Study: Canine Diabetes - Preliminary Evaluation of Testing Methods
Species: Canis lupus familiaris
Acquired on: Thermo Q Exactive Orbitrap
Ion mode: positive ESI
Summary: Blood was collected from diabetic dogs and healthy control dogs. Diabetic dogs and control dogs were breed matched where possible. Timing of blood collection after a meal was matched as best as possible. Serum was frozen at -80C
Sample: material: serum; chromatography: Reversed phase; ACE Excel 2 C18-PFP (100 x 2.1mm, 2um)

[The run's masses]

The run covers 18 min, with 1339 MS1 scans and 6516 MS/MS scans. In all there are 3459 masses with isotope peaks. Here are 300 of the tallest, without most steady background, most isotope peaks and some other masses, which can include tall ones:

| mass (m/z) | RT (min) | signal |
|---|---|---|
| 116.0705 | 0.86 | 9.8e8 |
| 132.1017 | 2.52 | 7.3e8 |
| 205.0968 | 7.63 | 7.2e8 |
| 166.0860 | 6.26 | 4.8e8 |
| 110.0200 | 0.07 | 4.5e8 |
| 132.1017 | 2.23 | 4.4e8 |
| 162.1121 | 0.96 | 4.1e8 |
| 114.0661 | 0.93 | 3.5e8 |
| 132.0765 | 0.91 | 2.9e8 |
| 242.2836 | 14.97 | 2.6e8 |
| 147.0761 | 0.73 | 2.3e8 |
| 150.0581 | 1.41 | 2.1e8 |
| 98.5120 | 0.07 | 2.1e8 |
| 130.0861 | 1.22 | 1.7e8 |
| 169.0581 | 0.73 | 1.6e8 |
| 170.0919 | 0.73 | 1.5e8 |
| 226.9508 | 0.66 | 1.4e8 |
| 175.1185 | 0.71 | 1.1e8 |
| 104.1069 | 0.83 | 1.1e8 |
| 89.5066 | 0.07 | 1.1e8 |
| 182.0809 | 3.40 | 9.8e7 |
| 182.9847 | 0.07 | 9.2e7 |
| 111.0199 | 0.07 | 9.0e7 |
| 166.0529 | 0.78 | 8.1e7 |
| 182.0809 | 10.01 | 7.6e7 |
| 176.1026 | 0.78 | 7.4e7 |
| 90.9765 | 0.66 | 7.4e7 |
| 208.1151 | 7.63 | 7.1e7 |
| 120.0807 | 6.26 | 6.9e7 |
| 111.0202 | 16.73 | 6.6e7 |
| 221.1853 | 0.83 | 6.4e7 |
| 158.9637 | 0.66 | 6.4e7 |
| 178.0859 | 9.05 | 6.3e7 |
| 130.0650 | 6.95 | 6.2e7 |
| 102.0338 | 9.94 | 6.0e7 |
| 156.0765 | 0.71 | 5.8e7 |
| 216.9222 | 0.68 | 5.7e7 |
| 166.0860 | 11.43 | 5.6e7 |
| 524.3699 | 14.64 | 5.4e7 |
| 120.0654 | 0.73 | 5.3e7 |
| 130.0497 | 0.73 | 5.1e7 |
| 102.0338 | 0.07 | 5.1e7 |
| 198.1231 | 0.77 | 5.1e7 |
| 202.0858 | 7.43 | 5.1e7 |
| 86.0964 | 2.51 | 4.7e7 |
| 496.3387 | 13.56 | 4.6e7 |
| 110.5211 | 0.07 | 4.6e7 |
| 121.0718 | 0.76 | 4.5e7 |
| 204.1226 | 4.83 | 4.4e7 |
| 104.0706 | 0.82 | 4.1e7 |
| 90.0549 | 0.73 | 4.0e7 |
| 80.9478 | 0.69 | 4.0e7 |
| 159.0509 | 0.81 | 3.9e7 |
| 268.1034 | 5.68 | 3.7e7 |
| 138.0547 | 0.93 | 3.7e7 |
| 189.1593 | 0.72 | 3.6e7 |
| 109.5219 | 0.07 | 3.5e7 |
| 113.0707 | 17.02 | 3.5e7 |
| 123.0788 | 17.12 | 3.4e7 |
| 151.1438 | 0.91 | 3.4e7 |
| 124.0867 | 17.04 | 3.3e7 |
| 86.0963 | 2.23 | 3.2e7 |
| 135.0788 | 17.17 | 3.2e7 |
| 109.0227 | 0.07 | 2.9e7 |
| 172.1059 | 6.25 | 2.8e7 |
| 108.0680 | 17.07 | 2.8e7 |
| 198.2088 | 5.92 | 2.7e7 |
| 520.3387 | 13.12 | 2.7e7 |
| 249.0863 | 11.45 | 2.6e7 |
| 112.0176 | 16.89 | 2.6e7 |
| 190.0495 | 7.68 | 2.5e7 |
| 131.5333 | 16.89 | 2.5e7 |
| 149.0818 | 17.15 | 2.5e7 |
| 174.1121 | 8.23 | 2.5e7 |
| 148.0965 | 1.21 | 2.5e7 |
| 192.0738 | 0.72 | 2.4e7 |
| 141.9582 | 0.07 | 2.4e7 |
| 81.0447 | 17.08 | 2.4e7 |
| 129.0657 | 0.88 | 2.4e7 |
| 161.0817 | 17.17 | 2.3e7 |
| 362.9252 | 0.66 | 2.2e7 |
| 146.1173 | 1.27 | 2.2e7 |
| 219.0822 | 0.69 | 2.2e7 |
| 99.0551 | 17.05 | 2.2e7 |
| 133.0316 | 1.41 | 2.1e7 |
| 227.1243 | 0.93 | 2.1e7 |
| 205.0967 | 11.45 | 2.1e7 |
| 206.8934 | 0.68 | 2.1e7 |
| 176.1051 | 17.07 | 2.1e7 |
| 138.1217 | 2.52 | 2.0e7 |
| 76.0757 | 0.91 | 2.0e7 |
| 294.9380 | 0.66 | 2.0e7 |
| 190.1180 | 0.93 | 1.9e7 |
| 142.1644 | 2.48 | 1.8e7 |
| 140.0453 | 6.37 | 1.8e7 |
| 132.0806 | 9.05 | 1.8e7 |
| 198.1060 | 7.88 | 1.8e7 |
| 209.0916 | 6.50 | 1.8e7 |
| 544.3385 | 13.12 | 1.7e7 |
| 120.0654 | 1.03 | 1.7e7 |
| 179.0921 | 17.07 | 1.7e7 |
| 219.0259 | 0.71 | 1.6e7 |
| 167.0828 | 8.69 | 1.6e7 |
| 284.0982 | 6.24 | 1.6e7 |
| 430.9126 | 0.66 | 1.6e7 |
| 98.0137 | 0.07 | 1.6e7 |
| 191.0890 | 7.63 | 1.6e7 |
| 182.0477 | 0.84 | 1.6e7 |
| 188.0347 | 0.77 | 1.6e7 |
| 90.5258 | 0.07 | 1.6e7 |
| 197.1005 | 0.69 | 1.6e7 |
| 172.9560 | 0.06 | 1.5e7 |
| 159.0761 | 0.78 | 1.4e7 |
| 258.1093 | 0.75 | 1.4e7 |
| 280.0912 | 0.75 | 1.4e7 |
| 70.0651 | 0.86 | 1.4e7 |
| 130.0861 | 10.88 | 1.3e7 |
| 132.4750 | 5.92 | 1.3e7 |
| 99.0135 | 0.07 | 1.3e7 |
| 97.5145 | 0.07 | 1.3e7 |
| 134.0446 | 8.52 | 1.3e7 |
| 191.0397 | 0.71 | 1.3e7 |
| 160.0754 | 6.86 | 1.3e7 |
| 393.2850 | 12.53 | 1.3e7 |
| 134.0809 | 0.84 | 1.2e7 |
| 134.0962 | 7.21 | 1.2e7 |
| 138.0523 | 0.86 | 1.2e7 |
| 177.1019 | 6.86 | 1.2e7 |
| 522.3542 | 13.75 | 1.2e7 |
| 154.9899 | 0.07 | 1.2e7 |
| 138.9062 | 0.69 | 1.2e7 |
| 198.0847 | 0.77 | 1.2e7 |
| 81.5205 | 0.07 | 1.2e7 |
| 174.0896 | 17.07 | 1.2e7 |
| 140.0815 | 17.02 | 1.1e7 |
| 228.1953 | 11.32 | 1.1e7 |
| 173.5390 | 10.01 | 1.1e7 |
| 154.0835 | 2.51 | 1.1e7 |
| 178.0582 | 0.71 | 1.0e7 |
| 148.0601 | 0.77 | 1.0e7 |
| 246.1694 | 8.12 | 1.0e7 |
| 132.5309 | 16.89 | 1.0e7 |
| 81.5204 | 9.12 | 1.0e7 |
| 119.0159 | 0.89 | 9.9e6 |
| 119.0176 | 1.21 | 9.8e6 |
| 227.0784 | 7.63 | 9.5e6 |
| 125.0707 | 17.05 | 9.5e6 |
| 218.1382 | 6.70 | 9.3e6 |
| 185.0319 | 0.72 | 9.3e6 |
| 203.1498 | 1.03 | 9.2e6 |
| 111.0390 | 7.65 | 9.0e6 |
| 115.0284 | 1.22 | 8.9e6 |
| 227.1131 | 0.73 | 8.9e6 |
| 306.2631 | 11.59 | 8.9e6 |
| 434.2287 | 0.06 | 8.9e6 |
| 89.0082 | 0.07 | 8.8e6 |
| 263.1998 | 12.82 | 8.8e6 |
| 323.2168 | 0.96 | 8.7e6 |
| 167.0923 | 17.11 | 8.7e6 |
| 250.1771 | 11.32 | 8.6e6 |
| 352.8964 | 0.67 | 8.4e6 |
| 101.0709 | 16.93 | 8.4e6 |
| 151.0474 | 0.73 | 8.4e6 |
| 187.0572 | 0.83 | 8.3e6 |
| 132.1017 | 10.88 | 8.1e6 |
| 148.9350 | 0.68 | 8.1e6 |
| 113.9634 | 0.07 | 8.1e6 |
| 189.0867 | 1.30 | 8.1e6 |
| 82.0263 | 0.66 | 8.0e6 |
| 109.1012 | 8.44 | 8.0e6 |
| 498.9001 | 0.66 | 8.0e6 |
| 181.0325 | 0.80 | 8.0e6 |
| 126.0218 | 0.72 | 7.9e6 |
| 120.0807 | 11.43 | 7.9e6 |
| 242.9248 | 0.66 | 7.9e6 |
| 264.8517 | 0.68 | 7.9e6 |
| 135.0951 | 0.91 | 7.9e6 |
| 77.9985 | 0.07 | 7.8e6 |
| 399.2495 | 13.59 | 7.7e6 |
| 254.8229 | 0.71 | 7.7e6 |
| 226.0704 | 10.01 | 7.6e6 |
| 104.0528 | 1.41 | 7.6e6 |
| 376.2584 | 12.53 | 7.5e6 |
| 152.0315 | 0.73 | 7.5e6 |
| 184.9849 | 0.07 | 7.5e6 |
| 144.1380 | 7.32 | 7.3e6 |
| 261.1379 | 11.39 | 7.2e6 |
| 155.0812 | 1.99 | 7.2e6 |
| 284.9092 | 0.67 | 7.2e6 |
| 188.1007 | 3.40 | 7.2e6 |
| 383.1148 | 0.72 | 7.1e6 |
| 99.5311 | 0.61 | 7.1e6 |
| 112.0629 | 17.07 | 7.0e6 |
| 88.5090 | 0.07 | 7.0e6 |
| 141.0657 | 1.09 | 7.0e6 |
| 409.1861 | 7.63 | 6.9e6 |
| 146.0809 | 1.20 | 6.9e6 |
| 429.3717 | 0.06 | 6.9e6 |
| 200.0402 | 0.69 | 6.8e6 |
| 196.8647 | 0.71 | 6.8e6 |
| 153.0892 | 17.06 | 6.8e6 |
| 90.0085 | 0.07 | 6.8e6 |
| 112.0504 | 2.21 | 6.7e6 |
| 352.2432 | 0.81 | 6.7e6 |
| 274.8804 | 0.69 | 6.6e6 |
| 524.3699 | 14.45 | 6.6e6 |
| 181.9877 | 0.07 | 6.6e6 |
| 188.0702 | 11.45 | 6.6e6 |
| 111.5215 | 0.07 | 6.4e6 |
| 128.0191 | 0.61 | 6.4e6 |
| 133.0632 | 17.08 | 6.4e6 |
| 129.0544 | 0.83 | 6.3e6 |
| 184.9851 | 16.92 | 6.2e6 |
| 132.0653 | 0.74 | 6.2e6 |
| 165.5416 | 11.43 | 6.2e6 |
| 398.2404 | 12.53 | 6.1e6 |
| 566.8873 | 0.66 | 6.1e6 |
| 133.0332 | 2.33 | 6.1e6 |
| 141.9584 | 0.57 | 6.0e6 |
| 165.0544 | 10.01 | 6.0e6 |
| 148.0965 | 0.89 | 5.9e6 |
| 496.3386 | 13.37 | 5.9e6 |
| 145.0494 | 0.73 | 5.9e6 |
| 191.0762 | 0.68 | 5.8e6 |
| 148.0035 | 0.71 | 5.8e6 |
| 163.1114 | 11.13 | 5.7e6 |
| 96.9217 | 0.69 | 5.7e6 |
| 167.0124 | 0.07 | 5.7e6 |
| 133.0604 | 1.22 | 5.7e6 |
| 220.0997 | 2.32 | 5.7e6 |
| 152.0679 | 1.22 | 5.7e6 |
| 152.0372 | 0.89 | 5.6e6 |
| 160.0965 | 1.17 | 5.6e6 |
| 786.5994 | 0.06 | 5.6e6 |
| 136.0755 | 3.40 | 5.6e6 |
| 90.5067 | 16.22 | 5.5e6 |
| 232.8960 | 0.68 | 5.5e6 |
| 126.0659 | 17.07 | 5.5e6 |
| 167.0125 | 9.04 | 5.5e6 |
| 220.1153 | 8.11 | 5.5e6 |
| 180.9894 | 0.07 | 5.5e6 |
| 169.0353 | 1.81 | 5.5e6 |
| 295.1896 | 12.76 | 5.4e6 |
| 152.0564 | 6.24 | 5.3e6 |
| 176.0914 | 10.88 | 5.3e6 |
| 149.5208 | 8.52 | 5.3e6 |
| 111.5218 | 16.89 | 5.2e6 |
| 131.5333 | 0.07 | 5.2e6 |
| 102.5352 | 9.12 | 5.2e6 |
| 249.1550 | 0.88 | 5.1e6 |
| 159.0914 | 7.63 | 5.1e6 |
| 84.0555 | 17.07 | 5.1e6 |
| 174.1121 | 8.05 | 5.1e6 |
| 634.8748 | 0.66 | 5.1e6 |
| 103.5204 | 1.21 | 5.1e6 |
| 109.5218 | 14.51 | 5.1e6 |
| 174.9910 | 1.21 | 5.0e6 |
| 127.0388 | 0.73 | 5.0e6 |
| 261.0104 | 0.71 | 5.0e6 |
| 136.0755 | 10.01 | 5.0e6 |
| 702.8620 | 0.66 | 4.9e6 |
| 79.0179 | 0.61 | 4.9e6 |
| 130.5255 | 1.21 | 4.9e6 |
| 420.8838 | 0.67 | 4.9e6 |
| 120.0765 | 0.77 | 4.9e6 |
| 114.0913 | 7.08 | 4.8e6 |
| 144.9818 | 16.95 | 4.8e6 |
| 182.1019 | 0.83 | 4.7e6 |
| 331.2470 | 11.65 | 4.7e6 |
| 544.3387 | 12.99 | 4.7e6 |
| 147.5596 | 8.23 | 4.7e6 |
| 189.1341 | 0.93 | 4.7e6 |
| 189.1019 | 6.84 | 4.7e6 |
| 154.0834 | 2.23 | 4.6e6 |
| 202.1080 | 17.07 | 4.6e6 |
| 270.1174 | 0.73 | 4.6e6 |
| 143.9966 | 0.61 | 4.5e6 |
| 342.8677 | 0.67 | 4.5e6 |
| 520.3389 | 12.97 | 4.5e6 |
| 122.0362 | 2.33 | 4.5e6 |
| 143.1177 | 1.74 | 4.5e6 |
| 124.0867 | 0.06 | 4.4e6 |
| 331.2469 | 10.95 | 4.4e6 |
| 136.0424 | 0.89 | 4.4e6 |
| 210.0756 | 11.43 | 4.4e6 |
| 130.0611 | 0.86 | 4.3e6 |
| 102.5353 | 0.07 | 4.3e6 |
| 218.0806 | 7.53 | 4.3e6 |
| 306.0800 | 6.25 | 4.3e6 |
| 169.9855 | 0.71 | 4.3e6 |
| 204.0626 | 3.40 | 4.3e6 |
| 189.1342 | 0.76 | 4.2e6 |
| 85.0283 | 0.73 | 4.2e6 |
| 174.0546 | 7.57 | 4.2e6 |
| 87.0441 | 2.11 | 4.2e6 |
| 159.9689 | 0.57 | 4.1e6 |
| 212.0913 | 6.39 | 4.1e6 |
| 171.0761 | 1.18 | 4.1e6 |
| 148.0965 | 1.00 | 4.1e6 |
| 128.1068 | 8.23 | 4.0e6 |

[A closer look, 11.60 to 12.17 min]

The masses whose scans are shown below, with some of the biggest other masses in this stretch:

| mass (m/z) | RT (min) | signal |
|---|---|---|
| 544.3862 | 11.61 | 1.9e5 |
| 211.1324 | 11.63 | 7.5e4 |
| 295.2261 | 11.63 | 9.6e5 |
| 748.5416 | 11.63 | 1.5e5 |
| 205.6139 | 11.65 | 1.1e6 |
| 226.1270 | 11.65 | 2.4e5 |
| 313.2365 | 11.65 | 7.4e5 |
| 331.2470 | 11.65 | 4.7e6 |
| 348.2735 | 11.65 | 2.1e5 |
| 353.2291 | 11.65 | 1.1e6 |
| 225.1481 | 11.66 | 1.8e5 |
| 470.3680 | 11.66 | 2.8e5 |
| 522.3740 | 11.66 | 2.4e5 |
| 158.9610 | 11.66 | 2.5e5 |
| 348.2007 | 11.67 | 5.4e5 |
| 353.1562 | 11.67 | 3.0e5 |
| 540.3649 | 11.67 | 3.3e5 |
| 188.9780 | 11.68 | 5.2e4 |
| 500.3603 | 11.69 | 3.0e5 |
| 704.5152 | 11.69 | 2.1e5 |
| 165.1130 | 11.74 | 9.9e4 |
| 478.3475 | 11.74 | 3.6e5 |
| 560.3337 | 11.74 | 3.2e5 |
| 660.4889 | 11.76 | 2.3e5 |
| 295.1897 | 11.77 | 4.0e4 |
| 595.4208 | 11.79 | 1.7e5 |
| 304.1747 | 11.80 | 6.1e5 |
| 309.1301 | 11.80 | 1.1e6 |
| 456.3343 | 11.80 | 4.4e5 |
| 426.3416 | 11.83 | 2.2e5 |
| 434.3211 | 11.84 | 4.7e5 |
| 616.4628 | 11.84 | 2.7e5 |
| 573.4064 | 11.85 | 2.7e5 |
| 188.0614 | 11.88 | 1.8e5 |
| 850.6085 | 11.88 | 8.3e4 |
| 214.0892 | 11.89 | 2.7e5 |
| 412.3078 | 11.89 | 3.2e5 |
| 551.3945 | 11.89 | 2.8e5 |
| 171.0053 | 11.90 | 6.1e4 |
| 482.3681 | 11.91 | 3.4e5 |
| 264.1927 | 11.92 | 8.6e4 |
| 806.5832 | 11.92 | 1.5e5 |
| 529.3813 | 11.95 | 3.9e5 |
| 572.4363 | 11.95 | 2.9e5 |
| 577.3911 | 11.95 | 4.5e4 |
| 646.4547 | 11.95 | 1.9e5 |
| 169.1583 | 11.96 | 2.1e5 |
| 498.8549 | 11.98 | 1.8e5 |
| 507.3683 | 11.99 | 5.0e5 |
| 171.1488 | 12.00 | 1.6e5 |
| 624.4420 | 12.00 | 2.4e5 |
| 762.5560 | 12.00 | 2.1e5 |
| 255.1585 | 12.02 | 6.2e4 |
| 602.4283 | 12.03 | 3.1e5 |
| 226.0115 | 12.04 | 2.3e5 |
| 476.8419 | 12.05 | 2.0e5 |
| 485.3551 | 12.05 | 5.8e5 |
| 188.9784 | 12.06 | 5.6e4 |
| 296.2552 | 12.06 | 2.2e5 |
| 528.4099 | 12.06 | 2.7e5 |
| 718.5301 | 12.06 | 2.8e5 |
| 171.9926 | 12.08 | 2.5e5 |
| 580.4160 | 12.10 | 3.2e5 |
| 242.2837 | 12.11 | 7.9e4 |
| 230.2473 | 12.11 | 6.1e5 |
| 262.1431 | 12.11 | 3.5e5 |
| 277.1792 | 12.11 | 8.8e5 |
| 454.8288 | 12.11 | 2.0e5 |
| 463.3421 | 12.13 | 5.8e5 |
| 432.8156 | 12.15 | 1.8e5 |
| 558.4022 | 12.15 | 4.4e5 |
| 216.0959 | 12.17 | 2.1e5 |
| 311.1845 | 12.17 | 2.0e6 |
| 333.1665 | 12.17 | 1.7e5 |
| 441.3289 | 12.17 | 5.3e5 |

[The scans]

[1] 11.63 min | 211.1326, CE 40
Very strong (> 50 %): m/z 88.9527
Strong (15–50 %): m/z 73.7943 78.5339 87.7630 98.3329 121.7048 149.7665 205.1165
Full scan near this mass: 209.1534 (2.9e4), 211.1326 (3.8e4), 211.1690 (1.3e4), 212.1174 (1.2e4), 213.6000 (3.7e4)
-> Ion formula probably C12H19O3+. A better scan would help confirm this. Much of the strong signal is not assigned to this ion.

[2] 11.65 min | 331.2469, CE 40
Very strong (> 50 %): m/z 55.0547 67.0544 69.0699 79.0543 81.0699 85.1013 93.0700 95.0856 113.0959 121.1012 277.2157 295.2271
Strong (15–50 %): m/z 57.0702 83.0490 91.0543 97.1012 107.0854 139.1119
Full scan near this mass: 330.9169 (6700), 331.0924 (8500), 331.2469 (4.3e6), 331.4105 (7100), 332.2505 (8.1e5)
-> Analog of FA 18:1;O2; mass difference +15.9949, +O. (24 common, 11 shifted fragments) That gives C18H34O5 ([M+H]+). Likely change: an extra oxygen (hydroxylated or oxidized form). Treat the relationship as a lead only.
Peaks: 295.2271 C18H31O3+ (loss of 2 H2O); 277.2157 C18H29O2+ (loss of 3 H2O); 139.1119 C9H15O+; 121.1012 C9H13+; 113.0959 C7H13O+; 107.0854 C8H11+; 97.1012 C7H13+; 95.0856 C7H11+; 93.0700 C7H9+; 91.0543 C7H7+; 85.1013 C6H13+; 83.0490 C5H7O+; 81.0699 C6H9+; 79.0543 C6H7+; 69.0699 C5H9+; 67.0544 C5H7+; 57.0702 C4H9+; 55.0547 C4H7+

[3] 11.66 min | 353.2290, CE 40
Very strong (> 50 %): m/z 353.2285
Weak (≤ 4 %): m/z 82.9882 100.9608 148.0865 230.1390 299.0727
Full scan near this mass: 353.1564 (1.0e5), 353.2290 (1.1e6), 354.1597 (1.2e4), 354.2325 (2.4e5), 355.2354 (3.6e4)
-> Appears at about the same time as scan 2, and together they fit one molecule, C18H34O5, as [M+H]+ there and [M+Na]+ here. So this ion is probably C18H34NaO5+.

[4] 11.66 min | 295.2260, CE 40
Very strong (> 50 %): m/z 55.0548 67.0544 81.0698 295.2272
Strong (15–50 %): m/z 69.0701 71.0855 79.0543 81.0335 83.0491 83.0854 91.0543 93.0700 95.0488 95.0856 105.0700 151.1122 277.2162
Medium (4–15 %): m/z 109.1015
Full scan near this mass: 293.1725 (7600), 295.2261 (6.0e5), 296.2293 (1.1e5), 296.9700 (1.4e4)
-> Comes out with scan 2, and the two masses fit one molecule, C18H34O5, as [M+H]+ there and [M+H-2H2O]+ here. The ion is then C18H31O3+.
Peaks: 295.2272 C18H31O3+ precursor; 277.2162 C18H29O2+ (loss of H2O); 151.1122 C10H15O+; 109.1015 C8H13+; 105.0700 C8H9+; 95.0856 C7H11+; 95.0488 C6H7O+; 93.0700 C7H9+; 91.0543 C7H7+; 83.0854 C6H11+; 83.0491 C5H7O+; 81.0698 C6H9+; 81.0335 C5H5O+; 79.0543 C6H7+; 71.0855 C5H11+; 69.0701 C5H9+; 67.0544 C5H7+; 55.0548 C4H7+

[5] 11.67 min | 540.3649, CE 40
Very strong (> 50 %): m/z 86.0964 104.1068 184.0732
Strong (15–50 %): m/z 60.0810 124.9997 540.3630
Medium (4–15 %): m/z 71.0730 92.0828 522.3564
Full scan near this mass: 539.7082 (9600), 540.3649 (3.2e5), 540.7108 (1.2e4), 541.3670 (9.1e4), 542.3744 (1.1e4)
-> C26H55NO8P+; most likely C26H54NO8P as [M+H]+. No structure assigned. Class: Glycerophospholipids.
Peaks: 540.3630 C26H55NO8P+ precursor; 522.3564 C26H53NO7P+ (loss of H2O); 184.0732 C5H15NO4P+; 124.9997 C2H6O4P+; 104.1068 C5H14NO+; 86.0964 C5H12N+; 60.0810 C3H10N+

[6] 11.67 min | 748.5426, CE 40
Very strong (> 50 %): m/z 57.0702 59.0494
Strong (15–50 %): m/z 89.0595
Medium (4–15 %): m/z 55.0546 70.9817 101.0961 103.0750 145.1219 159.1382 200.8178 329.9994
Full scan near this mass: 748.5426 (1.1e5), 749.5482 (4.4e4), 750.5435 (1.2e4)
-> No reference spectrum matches. No confident formula.

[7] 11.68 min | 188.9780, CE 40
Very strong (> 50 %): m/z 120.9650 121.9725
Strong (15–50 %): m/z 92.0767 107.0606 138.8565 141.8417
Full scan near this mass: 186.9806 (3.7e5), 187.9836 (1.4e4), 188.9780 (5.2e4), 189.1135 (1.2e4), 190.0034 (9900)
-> Likely inorganic or metal-containing ion.

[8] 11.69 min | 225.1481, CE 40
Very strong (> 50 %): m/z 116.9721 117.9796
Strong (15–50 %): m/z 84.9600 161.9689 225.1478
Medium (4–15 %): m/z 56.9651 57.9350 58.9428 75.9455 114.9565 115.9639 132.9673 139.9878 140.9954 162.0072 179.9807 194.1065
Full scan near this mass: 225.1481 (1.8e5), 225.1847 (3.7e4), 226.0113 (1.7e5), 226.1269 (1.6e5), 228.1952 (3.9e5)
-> Ion formula probably C13H21O3+. The call may need more than this one scan. Much of the strong signal is not assigned to this ion.

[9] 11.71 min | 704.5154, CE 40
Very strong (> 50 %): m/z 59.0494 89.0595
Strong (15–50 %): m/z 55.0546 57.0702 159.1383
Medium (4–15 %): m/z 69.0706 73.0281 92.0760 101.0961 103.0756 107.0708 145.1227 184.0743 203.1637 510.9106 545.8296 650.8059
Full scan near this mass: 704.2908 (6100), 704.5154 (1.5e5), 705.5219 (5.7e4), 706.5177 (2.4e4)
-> C34H74NO13+; most likely C34H70O13 as [M+NH4]+. No structure assigned. Class: Organooxygen compounds. A better scan would help confirm this.
Peaks: 203.1637 C11H23O3+; 159.1383 C9H19O2+; 145.1227 C8H17O2+; 107.0708 C4H11O3+; 103.0756 C5H11O2+; 101.0961 C6H13O+; 89.0595 C4H9O2+; 73.0281 C3H5O2+; 69.0706 C5H9+; 59.0494 C3H7O+; 57.0702 C4H9+; 55.0546 C4H7+

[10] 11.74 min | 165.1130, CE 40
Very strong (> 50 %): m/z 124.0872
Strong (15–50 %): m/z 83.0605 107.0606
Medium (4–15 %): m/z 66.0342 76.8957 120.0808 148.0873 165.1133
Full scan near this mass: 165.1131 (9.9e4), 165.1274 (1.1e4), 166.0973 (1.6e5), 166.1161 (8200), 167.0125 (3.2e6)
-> Composition C8H13N4+; not identified further.
Peaks: 165.1133 C8H13N4+ precursor; 148.0873 C8H10N3+ (loss of NH3); 124.0872 C6H10N3+ (loss of C2H3N); 107.0606 C6H7N2+ (loss of C2H6N2); 83.0605 C4H7N2+ (loss of C4H6N2); 66.0342 C4H4N+ (loss of C4H9N3)

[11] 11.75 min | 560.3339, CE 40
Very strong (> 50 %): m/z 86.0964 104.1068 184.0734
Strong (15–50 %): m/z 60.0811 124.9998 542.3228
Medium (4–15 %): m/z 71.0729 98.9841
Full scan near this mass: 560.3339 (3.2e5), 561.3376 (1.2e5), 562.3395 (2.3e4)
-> C28H51NO8P+; most likely C28H50NO8P as [M+H]+. No structure assigned. Class: Glycerophospholipids.
Peaks: 542.3228 C28H49NO7P+ (loss of H2O); 184.0734 C5H15NO4P+; 124.9998 C2H6O4P+; 104.1068 C5H14NO+; 98.9841 H4O4P+; 86.0964 C5H12N+; 60.0811 C3H10N+

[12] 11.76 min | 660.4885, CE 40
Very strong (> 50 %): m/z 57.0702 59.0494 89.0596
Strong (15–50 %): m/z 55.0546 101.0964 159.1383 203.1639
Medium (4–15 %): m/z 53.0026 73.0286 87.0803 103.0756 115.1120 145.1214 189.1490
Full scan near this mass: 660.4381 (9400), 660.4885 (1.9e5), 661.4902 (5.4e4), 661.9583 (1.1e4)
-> C32H70NO12+; most likely C32H66O12 as [M+NH4]+. No structure assigned. Class: Organooxygen compounds. A better scan would help confirm this.
Peaks: 203.1639 C11H23O3+; 189.1490 C10H21O3+; 159.1383 C9H19O2+; 145.1214 C8H17O2+; 115.1120 C7H15O+; 103.0756 C5H11O2+; 101.0964 C6H13O+; 89.0596 C4H9O2+; 87.0803 C5H11O+; 73.0286 C3H5O2+; 59.0494 C3H7O+; 57.0702 C4H9+; 55.0546 C4H7+; 53.0026 C3HO+

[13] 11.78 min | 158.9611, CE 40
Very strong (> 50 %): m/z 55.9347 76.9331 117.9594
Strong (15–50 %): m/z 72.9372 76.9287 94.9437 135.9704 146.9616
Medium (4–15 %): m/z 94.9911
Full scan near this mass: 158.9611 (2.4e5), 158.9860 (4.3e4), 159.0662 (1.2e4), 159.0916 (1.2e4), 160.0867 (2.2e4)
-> Likely inorganic or metal-containing ion.

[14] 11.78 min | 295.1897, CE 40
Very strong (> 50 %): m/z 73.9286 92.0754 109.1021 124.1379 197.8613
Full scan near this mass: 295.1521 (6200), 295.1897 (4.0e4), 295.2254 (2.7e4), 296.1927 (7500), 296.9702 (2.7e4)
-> Ion formula probably C17H27O4+. A better scan would help confirm this. Much of the strong signal is not assigned to this ion.

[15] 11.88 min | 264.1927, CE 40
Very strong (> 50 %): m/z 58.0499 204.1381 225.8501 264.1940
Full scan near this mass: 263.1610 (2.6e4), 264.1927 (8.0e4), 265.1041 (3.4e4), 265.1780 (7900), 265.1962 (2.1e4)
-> Ion formula probably C12H22N7+. This ion alone may not settle the call.

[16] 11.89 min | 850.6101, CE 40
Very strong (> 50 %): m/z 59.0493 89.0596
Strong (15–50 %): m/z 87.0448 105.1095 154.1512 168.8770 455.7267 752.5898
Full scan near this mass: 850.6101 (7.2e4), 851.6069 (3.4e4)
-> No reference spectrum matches. No confident formula.

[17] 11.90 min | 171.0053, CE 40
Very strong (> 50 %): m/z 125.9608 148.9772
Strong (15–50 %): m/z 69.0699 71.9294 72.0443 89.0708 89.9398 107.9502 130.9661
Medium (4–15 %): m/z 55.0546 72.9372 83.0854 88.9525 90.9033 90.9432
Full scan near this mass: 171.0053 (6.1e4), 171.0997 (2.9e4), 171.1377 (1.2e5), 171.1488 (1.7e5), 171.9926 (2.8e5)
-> Likely inorganic or metal-containing ion. The spectrum may be mixed.

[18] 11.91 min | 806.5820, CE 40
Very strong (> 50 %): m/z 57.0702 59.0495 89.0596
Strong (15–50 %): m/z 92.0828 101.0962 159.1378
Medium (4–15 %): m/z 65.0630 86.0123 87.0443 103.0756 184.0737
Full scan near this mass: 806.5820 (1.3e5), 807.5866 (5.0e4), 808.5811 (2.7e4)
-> C39H84NO15+; most likely C39H80O15 as [M+NH4]+. No structure assigned. Class: Organooxygen compounds.
Peaks: 159.1378 C9H19O2+; 103.0756 C5H11O2+; 101.0962 C6H13O+; 89.0596 C4H9O2+; 87.0443 C4H7O2+; 59.0495 C3H7O+; 57.0702 C4H9+

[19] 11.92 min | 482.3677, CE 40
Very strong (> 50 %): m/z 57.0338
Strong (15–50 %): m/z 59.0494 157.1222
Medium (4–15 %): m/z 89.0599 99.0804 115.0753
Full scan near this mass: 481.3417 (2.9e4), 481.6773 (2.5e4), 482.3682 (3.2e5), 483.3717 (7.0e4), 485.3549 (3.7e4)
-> C24H52NO8+; most likely C24H48O8 as [M+NH4]+. No structure assigned. Class: Organooxygen compounds.
Possible structures for C24H48O8 [M+NH4]+ (probability): C=CCOCC(C)OCC(C)OCC(C)OCC(C)OCC(C)OCC(C)OCC(C)O (in silico): 22%; something else: 78%
Peaks: 157.1222 C9H17O2+; 115.0753 C6H11O2+; 99.0804 C6H11O+; 89.0599 C4H9O2+; 59.0494 C3H7O+; 57.0338 C3H5O+

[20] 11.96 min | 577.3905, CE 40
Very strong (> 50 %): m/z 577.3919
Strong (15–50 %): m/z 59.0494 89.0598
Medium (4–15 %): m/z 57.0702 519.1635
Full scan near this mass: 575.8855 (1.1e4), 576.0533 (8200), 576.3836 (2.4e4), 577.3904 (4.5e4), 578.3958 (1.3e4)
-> C28H58NaO10+; most likely C28H58O10 as [M+Na]+. No structure assigned. Class: Organooxygen compounds. This ion alone may not settle the call.
Peaks: 577.3919 C28H58NaO10+ precursor; 89.0598 C4H9O2+; 59.0494 C3H7O+; 57.0702 C4H9+

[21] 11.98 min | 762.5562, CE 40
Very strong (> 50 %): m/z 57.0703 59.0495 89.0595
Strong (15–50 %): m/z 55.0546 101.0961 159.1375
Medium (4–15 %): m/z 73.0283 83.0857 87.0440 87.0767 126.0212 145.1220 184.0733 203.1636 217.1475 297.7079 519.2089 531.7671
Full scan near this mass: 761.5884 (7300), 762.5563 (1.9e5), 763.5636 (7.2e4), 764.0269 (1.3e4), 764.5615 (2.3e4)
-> Ion formula probably C37H80NO14+. Class: Organooxygen compounds.
Peaks: 203.1636 C11H23O3+; 159.1375 C9H19O2+; 145.1220 C8H17O2+; 101.0961 C6H13O+; 89.0595 C4H9O2+; 87.0440 C4H7O2+; 83.0857 C6H11+; 73.0283 C3H5O2+; 59.0495 C3H7O+; 57.0703 C4H9+; 55.0546 C4H7+

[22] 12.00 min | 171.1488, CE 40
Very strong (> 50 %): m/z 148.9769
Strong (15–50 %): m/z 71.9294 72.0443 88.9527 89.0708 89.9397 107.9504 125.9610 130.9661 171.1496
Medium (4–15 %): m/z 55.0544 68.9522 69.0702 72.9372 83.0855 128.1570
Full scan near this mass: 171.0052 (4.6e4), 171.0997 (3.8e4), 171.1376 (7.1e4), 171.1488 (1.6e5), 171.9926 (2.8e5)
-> Ion formula probably C9H19N2O+. Much of the strong signal is not assigned to this ion.

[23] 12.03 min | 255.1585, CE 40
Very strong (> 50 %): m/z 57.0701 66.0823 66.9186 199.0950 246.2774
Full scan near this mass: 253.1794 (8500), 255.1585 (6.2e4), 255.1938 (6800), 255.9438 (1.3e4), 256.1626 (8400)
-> Ion formula probably C14H23O4+. A better scan would help confirm this.

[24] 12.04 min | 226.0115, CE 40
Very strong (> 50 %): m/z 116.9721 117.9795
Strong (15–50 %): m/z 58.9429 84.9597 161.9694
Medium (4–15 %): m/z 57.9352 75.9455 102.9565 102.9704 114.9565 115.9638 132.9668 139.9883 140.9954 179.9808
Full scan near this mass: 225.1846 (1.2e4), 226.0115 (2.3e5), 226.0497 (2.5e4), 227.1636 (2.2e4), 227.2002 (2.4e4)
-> Likely inorganic or metal-containing ion.

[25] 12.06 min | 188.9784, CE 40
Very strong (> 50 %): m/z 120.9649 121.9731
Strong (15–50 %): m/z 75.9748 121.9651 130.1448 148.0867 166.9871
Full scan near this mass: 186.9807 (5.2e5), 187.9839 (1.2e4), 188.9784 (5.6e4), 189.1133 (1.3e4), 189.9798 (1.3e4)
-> Likely inorganic or metal-containing ion.

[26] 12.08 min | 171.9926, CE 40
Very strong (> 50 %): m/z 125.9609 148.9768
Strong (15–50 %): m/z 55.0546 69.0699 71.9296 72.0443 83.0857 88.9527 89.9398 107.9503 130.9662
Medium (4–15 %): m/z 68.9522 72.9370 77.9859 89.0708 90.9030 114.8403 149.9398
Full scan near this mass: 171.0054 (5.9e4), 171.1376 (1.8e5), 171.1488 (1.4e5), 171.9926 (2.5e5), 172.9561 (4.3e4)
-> Likely inorganic or metal-containing ion.

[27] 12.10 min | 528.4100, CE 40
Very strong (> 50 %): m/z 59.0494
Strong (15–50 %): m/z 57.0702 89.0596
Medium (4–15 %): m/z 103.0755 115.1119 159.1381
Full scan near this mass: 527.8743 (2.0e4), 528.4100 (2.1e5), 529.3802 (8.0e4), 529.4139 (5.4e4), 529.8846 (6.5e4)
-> C26H58NO9+; most likely C26H54O9 as [M+NH4]+. No structure assigned. Class: Organooxygen compounds.
Peaks: 159.1381 C9H19O2+; 115.1119 C7H15O+; 103.0755 C5H11O2+; 89.0596 C4H9O2+; 59.0494 C3H7O+; 57.0702 C4H9+

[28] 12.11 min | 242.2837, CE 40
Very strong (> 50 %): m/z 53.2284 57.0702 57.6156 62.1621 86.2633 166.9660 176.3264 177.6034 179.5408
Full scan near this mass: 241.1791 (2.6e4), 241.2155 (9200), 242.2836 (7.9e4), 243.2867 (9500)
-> Ion formula probably C16H36N+. A better scan would help confirm this. Much of the strong signal is not assigned to this ion.

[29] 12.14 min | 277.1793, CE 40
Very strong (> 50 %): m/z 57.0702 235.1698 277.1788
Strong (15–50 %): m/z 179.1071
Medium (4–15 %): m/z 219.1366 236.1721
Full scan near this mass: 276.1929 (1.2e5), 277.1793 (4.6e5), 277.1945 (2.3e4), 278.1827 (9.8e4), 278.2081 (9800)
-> Tentatively (2,6-ditert-butyl-4-formylphenyl) acetate, CC(=O)Oc1c(C(C)(C)C)cc(C=O)cc1C(C)(C)C or a related isomer (C17H24O3, [M+H]+).
Possible structures for C17H24O3 [M+H]+ (probability): (2,6-ditert-butyl-4-formylphenyl) acetate, CC(=O)Oc1c(C(C)(C)C)cc(C=O)cc1C(C)(C)C: 21%; (2,4-ditert-butyl-6-formylphenyl) acetate, CC(=O)Oc1c(C=O)cc(C(C)(C)C)cc1C(C)(C)C: 5%; (3,6-ditert-butyl-2-formylphenyl) acetate, CC(=O)Oc1c(C(C)(C)C)ccc(C(C)(C)C)c1C=O: 3%; CC(=O)OC=C1C=C(C(C)(C)C)C(=O)C(C(C)(C)C)=C1: 3%; something else: 68%
Peaks: 277.1788 C17H25O3+ precursor; 235.1698 C15H23O2+ (loss of C2H2O); 179.1071 C11H15O2+ (loss of C6H10O); 57.0702 C4H9+

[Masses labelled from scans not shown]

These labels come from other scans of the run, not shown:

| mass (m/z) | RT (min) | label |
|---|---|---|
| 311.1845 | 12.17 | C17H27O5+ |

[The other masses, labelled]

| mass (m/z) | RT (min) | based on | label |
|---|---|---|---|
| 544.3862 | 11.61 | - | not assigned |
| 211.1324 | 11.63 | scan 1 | tentatively C12H19O3+ (the spectrum may be mixed) |
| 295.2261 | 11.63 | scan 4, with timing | probably [M+H-2H2O]+ of the molecule that gives 331.2470 (C18H34O5) |
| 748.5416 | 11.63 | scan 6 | not assigned |
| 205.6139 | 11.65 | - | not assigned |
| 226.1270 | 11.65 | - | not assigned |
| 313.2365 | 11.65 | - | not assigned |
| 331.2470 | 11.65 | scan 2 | probably C18H34O5 [M+H]+ |
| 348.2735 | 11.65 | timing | probably [M+NH4]+ of the molecule that gives 331.2470 (C18H34O5) |
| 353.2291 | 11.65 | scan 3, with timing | probably [M+Na]+ of the molecule that gives 331.2470 (C18H34O5) |
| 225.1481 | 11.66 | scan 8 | tentatively C13H21O3+ (the spectrum may be mixed) |
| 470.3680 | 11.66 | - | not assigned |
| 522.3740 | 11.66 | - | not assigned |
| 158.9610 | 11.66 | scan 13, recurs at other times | probably an inorganic or metal-containing ion (perhaps background, or a peak's tail) |
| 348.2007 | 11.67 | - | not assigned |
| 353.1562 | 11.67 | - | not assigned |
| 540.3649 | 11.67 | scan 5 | probably C26H54NO8P [M+H]+ |
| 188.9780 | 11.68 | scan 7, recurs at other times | probably an inorganic or metal-containing ion (perhaps background, or a peak's tail) |
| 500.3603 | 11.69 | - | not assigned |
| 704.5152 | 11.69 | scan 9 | probably C34H70O13 [M+NH4]+ |
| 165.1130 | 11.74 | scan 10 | C8H13N4+ |
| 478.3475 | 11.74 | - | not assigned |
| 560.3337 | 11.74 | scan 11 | probably C28H50NO8P [M+H]+ |
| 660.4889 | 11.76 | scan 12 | probably C32H66O12 [M+NH4]+ |
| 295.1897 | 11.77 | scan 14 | tentatively C17H27O4+ (the spectrum may be mixed) |
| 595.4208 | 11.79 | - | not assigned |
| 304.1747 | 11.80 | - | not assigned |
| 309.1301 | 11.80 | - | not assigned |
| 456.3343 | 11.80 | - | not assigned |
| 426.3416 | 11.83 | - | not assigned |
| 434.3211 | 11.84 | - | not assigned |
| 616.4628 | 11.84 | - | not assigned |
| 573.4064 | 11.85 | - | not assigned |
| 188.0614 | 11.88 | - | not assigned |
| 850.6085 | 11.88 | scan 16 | not assigned |
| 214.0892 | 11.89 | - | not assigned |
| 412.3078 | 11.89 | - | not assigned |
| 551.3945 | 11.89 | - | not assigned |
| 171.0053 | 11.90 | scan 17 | probably an inorganic or metal-containing ion |
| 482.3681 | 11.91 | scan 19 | probably C24H48O8 [M+NH4]+ |
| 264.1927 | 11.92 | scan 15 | tentatively C12H22N7+ |
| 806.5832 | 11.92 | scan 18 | probably C39H80O15 [M+NH4]+ |
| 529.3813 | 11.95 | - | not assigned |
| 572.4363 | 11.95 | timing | probably [M+NH4]+ of the molecule that gives 577.3911 (C28H58O10) |
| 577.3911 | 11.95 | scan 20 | probably C28H58O10 [M+Na]+ |
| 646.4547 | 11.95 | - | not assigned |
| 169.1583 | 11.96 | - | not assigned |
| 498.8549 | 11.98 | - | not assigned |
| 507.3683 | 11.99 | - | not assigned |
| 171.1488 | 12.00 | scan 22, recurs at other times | tentatively C9H19N2O+ (the spectrum may be mixed) (perhaps background, or a peak's tail) |
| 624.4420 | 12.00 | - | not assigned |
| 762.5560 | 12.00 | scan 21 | tentatively C37H80NO14+ |
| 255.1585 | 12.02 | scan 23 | tentatively C14H23O4+ |
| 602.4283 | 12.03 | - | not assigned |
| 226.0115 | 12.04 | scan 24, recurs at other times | probably an inorganic or metal-containing ion (perhaps background, or a peak's tail) |
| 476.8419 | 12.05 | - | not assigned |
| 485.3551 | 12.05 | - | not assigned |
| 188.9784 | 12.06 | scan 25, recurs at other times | probably an inorganic or metal-containing ion (perhaps background, or a peak's tail) |
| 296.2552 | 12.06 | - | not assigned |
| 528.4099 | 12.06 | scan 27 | probably C26H54O9 [M+NH4]+ |
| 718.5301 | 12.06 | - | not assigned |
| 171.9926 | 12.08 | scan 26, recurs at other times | probably an inorganic or metal-containing ion (perhaps background, or a peak's tail) |
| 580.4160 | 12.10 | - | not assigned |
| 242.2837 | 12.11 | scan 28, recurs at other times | tentatively C16H36N+ (the spectrum may be mixed) (perhaps background, or a peak's tail) |
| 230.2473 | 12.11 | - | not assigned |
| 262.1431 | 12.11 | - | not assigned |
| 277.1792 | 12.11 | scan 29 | tentatively (2,6-ditert-butyl-4-formylphenyl) acetate or an isomer, C17H24O3 [M+H]+, usually a lab contaminant |
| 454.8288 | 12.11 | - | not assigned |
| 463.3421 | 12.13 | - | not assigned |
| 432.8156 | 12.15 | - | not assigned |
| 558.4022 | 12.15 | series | likely an ethoxylated polymer, in a series with steps of C2H4O |
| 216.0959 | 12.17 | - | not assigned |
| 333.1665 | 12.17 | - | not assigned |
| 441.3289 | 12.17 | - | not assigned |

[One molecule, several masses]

- At 11.65 min, 4 masses probably come from one molecule, C18H34O5: 331.2470 [M+H]+, 353.2291 [M+Na]+, 348.2735 [M+NH4]+ and 295.2261 [M+H-2H2O]+.
- At 11.95 min, 2 masses probably come from one molecule, C28H58O10: 577.3911 [M+Na]+ and 572.4363 [M+NH4]+.